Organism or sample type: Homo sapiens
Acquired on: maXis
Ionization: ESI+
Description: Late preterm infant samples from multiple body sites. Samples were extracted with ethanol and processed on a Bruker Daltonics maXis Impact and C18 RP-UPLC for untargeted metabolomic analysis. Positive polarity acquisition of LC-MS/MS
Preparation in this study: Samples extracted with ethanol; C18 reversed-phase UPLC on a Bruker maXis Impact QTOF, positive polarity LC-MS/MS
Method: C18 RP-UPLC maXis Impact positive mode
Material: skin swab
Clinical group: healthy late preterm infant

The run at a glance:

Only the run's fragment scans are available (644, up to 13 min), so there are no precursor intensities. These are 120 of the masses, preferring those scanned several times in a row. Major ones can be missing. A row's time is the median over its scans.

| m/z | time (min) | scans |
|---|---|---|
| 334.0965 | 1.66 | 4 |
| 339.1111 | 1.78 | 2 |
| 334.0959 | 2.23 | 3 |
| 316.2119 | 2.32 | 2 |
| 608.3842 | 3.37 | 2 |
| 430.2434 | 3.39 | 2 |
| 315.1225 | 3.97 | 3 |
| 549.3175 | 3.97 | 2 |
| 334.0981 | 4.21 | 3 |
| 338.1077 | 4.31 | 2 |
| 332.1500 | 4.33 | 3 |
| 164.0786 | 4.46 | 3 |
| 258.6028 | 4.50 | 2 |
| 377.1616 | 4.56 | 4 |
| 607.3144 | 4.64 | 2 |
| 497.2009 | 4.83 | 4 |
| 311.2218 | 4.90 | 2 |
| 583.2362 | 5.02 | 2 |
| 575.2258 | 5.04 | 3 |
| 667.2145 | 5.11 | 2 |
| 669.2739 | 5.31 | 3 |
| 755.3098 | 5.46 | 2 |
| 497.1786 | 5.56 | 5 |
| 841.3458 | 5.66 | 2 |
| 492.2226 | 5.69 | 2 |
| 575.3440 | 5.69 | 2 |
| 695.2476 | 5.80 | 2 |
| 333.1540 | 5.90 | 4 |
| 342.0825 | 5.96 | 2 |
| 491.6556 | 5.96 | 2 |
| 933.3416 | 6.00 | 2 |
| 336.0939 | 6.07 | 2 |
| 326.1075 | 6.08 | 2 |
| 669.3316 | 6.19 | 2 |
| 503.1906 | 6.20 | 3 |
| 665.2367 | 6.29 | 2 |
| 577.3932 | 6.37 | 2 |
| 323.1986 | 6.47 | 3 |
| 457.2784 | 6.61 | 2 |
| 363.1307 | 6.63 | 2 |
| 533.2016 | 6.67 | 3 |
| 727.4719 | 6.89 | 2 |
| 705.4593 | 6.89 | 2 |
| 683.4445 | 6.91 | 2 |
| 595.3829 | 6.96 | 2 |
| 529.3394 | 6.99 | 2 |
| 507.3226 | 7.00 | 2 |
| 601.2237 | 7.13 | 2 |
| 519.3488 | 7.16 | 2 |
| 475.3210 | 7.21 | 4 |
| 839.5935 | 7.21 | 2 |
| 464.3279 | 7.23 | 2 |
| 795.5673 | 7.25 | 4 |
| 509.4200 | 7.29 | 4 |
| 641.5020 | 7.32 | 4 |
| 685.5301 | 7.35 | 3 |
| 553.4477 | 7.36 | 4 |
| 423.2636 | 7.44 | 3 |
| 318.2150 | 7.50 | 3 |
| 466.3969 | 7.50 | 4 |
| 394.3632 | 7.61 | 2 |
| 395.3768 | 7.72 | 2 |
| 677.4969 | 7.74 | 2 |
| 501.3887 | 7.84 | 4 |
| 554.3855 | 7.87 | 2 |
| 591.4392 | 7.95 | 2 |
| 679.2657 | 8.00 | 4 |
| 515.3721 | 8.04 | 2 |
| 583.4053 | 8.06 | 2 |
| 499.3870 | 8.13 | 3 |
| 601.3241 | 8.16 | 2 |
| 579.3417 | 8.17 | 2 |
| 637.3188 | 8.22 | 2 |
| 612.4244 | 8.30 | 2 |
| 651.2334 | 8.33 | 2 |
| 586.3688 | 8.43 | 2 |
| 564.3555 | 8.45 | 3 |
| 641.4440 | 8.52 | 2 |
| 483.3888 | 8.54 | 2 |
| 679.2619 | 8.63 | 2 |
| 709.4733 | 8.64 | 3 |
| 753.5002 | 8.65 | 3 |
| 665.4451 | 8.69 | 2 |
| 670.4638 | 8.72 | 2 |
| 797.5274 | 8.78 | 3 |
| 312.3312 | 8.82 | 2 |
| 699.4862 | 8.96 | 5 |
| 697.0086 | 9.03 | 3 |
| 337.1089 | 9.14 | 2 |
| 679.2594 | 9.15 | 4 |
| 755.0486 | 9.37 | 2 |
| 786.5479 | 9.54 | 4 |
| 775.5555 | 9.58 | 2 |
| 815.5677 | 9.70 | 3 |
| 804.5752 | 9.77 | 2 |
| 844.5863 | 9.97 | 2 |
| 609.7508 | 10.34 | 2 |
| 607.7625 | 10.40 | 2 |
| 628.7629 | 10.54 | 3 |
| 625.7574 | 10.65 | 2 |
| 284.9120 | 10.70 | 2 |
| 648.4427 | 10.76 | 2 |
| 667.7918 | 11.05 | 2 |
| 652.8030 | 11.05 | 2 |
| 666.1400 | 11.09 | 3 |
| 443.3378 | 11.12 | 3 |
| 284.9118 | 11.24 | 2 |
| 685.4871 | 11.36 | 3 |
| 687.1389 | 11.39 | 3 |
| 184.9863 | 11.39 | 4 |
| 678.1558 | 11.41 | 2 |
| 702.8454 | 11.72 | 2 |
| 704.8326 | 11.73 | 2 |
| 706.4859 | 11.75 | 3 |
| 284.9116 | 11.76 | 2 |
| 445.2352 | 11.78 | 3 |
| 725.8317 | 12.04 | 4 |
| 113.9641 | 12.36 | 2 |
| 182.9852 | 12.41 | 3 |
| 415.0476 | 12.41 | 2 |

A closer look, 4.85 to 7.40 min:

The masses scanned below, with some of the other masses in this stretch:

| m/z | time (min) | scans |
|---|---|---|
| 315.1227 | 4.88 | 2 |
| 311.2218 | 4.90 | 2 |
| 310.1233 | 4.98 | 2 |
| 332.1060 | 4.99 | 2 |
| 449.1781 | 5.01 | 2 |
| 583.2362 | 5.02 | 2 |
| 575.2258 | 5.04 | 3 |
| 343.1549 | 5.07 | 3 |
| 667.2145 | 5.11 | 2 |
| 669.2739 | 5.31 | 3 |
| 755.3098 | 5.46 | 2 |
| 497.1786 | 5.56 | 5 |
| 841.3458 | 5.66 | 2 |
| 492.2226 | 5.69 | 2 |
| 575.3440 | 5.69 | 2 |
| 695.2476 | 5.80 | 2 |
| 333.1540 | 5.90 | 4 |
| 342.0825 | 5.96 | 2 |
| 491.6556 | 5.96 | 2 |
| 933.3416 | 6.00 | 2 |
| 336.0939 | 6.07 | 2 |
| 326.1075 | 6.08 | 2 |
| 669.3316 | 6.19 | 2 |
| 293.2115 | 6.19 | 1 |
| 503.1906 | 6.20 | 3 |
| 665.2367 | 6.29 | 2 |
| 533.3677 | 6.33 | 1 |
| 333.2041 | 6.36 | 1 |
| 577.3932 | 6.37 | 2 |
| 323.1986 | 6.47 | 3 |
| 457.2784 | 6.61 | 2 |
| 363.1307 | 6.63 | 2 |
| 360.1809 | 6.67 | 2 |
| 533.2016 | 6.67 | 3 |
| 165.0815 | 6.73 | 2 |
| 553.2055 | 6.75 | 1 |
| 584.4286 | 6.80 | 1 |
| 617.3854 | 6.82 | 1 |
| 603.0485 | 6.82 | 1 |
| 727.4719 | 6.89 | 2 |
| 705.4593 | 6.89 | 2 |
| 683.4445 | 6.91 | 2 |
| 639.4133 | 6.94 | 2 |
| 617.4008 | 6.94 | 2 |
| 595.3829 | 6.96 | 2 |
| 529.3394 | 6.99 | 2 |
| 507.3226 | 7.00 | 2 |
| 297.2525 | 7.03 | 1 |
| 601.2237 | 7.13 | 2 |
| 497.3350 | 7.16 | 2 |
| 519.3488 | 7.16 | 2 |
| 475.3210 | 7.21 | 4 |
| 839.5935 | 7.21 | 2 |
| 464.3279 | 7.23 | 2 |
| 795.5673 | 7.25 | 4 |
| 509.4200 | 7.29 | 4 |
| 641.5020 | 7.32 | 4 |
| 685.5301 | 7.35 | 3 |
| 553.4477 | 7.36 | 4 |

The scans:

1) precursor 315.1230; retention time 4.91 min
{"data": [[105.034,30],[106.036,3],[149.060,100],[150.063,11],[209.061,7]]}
[M+H]+ of C18H18O5; best candidate, uncertain: Diethylene glycol dibenzoate, O=C(OCCOCCOC(=O)c1ccccc1)c1ccccc1.
Peak assignments: m/z 209.061 C14H9O2+ loss of C4H10O3; m/z 149.060 C9H9O2+ loss of C9H10O3; m/z 105.034 C7H5O+
Chance of each structure for C18H18O5 [M+H]+: 0.56 Diethylene glycol dibenzoate, O=C(OCCOCCOC(=O)c1ccccc1)c1ccccc1; 0.44 none of these

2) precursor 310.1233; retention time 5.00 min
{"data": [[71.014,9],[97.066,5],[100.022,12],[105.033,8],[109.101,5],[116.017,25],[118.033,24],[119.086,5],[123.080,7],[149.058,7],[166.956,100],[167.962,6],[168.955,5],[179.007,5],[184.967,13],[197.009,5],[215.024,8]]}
Tentative composition C12H25NO4PS+.
Peak assignments: m/z 166.956 C3H4O4PS+ loss of C9H21N; m/z 123.080 C8H11O+; m/z 119.086 C9H11+; m/z 118.033 C4H8NOS+ loss of C8H17O3P; m/z 116.017 C4H6NOS+ loss of C8H19O3P; m/z 109.101 C8H13+; m/z 105.033 C7H5O+; m/z 100.022 C4H6NS+; m/z 97.066 C6H9O+
Chance of each structure for C12H24NO4PS [M+H]+: 0.13 CCCCOP(=O)(OCCCC)SC=CC(=O)NC (in silico); 0.87 none of these

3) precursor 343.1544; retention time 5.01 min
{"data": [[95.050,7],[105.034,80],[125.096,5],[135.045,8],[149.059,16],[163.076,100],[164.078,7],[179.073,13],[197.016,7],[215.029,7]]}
[M+H]+ of C20H22O5; best candidate, uncertain: Di(propylene glycol) dibenzoate, CC(COCC(C)OC(=O)c1ccccc1)OC(=O)c1ccccc1. Class: Benzene and substituted derivatives.
Peak assignments: m/z 179.073 C10H11O3+ loss of C10H12O2; m/z 163.076 C10H11O2+ loss of C10H12O3; m/z 149.059 C9H9O2+ loss of C11H14O3; m/z 135.045 C8H7O2+; m/z 125.096 C8H13O+; m/z 105.034 C7H5O+; m/z 95.050 C6H7O+
Chance of each structure for C20H22O5 [M+H]+: 0.59 Di(propylene glycol) dibenzoate, CC(COCC(C)OC(=O)c1ccccc1)OC(=O)c1ccccc1; 0.11 2-(2-benzoyloxypropoxy)propyl benzoate, CC(COC(=O)c1ccccc1)OCC(C)OC(=O)c1ccccc1; 0.10 3-(3-benzoyloxypropoxy)propyl benzoate, O=C(OCCCOCCCOC(=O)c1ccccc1)c1ccccc1; 0.09 2-(1-benzoyloxypropan-2-yloxy)propyl benzoate, CC(COC(=O)c1ccccc1)OC(C)COC(=O)c1ccccc1; 0.11 none of these

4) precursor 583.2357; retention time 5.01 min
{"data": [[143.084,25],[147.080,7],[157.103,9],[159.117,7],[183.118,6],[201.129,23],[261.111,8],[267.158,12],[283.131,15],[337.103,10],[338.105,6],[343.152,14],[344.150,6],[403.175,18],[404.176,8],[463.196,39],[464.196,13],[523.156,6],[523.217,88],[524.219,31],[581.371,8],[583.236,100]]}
Tentative composition C26H40NaO13+.
Peak assignments: m/z 583.236 C26H40NaO13+ (precursor); m/z 523.217 C24H36NaO11+ loss of C2H4O2; m/z 403.175 C20H28NaO7+ loss of C6H12O6; m/z 343.152 C18H24NaO5+; m/z 201.129 C14H17O+; m/z 183.118 C14H15+; m/z 159.117 C12H15+

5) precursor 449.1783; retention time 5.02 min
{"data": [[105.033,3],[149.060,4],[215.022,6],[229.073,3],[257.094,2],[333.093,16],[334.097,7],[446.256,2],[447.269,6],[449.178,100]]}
Tentative composition C21H30NaO9+. A better scan would help confirm this.
Peak assignments: m/z 449.178 C21H30NaO9+ (precursor); m/z 333.093 C15H18NaO7+ loss of C6H12O2; m/z 229.073 C10H13O6+; m/z 149.060 C9H9O2+

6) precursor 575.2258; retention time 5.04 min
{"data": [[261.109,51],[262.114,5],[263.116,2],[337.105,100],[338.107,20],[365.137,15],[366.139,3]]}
Tentative composition C31H36NaO9+.
Peak assignments: m/z 261.109 C13H18NaO4+

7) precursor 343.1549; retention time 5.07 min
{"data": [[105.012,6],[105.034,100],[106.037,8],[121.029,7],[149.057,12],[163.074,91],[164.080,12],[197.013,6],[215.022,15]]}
The ion is C20H23O5+. A better scan would help confirm this. Much of the strong signal is not assigned to this ion.

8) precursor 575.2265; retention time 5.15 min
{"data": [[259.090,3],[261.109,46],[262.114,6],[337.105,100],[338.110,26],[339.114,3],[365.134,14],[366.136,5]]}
Tentative composition C31H36NaO9+.
Peak assignments: m/z 365.134 C20H22NaO5+; m/z 261.109 C13H18NaO4+

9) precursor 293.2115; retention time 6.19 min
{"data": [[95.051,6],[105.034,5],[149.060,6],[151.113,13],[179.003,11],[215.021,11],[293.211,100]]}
The ion is C18H29O3+. A better scan would help confirm this.
Peak assignments: m/z 293.211 C18H29O3+ (precursor); m/z 151.113 C10H15O+ loss of C8H14O2; m/z 149.060 C9H9O2+ loss of C9H20O; m/z 105.034 C7H5O+ loss of C11H24O2; m/z 95.051 C6H7O+ loss of C12H22O2
Chance of each structure for C18H28O3 [M+H]+: 0.06 FA 18:4+1O, CCC=CCC1C(=O)C=CC1CCCCCCCC(=O)O; 0.05 8-[5-[(E)-hex-1-enyl]furan-2-yl]octanoic acid, CCCCC=Cc1ccc(CCCCCCCC(=O)O)o1; 0.89 none of these

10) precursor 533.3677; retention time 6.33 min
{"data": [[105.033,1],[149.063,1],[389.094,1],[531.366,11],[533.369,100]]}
Tentative composition C26H54NaO9+. Another ion of the same compound would help confirm this.

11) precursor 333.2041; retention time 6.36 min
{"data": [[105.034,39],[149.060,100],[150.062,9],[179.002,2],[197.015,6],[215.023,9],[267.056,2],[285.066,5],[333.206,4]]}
Tentative composition C20H29O4+. May be an in-source fragment.
Peak assignments: m/z 333.206 C20H29O4+ (precursor); m/z 149.060 C9H9O2+ loss of C11H20O2; m/z 105.034 C7H5O+

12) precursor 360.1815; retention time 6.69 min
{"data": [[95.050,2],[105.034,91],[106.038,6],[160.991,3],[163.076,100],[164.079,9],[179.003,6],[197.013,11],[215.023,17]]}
[M+NH4]+ of C20H22O5; best candidate, uncertain: Di(propylene glycol) dibenzoate, CC(COCC(C)OC(=O)c1ccccc1)OC(=O)c1ccccc1. Class: Benzene and substituted derivatives.
Peak assignments: m/z 163.076 C10H11O2+ loss of C10H15NO3; m/z 105.034 C7H5O+
Chance of each structure for C20H22O5 [M+NH4]+: 0.62 Di(propylene glycol) dibenzoate, CC(COCC(C)OC(=O)c1ccccc1)OC(=O)c1ccccc1; 0.14 2-(2-benzoyloxypropoxy)propyl benzoate, CC(COC(=O)c1ccccc1)OCC(C)OC(=O)c1ccccc1; 0.06 2-(1-benzoyloxypropan-2-yloxy)propyl benzoate, CC(COC(=O)c1ccccc1)OC(C)COC(=O)c1ccccc1; 0.04 3-(3-benzoyloxypropoxy)propyl benzoate, O=C(OCCCOCCCOC(=O)c1ccccc1)c1ccccc1; 0.14 none of these

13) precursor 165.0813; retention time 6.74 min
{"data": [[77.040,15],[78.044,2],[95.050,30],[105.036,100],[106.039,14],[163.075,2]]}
Tentative composition C10H11O2+. The selected precursor is its M+2 isotope peak.

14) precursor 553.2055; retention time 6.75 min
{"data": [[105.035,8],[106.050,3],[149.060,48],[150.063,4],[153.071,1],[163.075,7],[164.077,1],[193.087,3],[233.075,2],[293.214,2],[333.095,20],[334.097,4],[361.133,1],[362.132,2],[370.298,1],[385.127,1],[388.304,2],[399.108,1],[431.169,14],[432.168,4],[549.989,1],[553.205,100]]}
C28H34NaO10+; most likely C28H34O10 as [M+Na]+. No structure assigned.
Peak assignments: m/z 553.205 C28H34NaO10+ (precursor); m/z 293.214 C18H29O3+; m/z 193.087 C11H13O3+; m/z 149.060 C9H9O2+; m/z 105.035 C7H5O+

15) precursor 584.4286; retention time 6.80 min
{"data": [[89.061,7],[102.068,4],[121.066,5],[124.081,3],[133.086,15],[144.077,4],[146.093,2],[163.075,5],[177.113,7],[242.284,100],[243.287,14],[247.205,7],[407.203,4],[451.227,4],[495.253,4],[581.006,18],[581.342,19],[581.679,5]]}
Low-mass fragments fit 89.061 C4H9O2+. Tentative formulas, best first: C36H58NO5+ 0.13. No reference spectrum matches.

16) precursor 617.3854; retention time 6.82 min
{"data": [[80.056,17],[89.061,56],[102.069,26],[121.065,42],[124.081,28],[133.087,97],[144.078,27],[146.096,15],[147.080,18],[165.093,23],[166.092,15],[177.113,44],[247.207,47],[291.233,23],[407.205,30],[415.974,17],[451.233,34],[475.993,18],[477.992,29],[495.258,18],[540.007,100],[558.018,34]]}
Low-mass fragments fit 89.061 C4H9O2+. Possible markers: 89.061 (polyethylene glycol unit). No confident formula. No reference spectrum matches.

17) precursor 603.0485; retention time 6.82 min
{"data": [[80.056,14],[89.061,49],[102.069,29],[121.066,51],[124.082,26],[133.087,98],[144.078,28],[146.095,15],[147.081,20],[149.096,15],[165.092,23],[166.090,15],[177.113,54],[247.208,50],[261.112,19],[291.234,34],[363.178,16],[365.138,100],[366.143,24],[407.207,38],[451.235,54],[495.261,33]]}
Low-mass fragments fit 89.061 C4H9O2+. Possible markers: 89.061 (polyethylene glycol unit). No confident formula. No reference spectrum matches.

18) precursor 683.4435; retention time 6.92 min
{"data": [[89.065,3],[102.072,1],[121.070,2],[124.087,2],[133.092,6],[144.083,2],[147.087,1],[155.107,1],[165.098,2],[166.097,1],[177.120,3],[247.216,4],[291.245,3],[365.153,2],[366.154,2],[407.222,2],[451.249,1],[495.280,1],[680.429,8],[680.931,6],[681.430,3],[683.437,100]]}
Tentative composition C35H64NaO11+. A better scan would help confirm this.

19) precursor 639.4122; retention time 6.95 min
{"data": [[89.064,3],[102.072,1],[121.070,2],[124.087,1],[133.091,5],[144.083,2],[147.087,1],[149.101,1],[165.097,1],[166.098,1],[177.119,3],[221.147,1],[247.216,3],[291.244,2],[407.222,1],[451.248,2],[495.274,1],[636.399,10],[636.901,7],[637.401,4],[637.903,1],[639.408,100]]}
Tentative composition C33H60NaO10+. A better scan would help confirm this.

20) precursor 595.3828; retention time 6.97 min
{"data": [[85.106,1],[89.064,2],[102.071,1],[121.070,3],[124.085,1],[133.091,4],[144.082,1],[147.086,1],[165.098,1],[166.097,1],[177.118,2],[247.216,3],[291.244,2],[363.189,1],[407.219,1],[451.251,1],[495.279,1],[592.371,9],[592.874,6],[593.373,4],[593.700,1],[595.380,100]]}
Tentative composition C31H56NaO9+. A better scan would help confirm this.

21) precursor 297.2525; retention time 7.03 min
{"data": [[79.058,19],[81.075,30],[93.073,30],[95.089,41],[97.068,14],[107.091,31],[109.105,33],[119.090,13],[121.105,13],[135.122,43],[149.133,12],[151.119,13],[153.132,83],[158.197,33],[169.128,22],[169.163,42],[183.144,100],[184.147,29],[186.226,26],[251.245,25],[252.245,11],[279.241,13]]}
Mass differences fit H2O to 279.241, CH2O2 to 251.245. No confident formula. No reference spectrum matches.

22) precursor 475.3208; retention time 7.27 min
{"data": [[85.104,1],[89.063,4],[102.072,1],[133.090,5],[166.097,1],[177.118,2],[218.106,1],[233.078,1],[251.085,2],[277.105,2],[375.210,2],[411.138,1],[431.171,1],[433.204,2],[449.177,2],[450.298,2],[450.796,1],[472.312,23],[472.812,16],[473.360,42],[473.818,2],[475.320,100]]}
Tentative composition C27H43N2O5+. The call may need more than this one scan.

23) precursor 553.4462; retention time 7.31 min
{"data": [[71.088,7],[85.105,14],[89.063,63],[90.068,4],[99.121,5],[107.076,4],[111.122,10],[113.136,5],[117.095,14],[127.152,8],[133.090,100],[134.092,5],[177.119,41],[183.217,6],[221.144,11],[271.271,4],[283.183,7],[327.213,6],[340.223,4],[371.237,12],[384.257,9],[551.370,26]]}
Tentative composition C28H61N2O8+. Another ion of the same compound would help confirm this. Much of the strong signal is not assigned to this ion.

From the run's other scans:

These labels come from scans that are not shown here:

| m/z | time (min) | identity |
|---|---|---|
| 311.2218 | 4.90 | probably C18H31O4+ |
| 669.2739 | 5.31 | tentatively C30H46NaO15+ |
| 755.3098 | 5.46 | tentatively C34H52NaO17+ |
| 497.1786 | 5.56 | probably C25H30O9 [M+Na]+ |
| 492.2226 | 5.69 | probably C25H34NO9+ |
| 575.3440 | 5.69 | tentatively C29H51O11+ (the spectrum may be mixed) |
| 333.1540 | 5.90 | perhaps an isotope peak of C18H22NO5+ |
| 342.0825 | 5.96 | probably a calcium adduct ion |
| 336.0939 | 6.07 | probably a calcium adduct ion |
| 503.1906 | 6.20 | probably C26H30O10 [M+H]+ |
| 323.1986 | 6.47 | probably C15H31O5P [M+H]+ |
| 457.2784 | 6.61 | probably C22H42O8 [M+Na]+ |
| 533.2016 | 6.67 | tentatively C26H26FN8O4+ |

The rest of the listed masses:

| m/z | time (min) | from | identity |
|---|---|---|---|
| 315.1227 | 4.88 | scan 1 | tentatively Diethylene glycol dibenzoate, C18H18O5 [M+H]+, usually a lab contaminant |
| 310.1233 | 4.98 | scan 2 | tentatively C12H25NO4PS+ |
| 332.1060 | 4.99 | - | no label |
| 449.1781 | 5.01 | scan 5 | tentatively C21H30NaO9+ |
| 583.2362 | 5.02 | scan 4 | tentatively C26H40NaO13+ |
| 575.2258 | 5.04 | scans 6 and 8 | tentatively C31H36NaO9+ |
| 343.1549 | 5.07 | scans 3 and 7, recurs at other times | tentatively Di(propylene glycol) dibenzoate, C20H22O5 [M+H]+, usually a lab contaminant (perhaps background, or a peak's tail) |
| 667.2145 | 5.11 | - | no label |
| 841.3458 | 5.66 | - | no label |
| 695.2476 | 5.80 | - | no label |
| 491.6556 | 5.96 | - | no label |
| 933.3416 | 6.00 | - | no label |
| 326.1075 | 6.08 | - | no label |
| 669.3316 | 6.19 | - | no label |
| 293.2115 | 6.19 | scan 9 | probably C18H29O3+ |
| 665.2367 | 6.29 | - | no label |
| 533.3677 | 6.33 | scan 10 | tentatively C26H54NaO9+ |
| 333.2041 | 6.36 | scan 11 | tentatively C20H29O4+ |
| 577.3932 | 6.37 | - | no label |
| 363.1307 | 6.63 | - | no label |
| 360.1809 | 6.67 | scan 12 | tentatively Di(propylene glycol) dibenzoate, C20H22O5 [M+NH4]+, usually a lab contaminant |
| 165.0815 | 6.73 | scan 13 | perhaps an isotope peak of C10H11O2+ |
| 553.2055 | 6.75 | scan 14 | probably C28H34O10 [M+Na]+ |
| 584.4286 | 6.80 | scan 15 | no label |
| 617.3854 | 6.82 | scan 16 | no label |
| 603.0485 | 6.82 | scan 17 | no label |
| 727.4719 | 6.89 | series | likely an ethoxylated polymer, one of a series 44.026 Da apart in neutral mass |
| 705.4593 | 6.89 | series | likely an ethoxylated polymer, one of a series 44.026 Da apart in neutral mass |
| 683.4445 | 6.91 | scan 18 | tentatively C35H64NaO11+, in a PEG-type series, so probably a contaminant |
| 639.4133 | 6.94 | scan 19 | tentatively C33H60NaO10+, in a PEG-type series, so probably a contaminant |
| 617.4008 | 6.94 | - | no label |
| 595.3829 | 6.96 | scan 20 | tentatively C31H56NaO9+, in a PEG-type series, so probably a contaminant |
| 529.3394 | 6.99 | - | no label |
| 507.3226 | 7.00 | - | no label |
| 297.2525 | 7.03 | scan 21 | no label |
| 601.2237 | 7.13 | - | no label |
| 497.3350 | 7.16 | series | likely an ethoxylated polymer, one of a series 44.026 Da apart in neutral mass |
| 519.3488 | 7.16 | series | likely an ethoxylated polymer, one of a series 44.026 Da apart in neutral mass |
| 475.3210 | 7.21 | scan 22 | tentatively C27H43N2O5+ |
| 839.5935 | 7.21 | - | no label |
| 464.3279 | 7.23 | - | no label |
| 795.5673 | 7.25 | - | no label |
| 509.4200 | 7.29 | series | likely an ethoxylated polymer, one of a series 44.026 Da apart in neutral mass |
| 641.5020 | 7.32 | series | likely an ethoxylated polymer, one of a series 44.026 Da apart in neutral mass |
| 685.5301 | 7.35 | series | likely an ethoxylated polymer, one of a series 44.026 Da apart in neutral mass |
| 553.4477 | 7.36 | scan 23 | tentatively C28H61N2O8+ (the spectrum may be mixed) |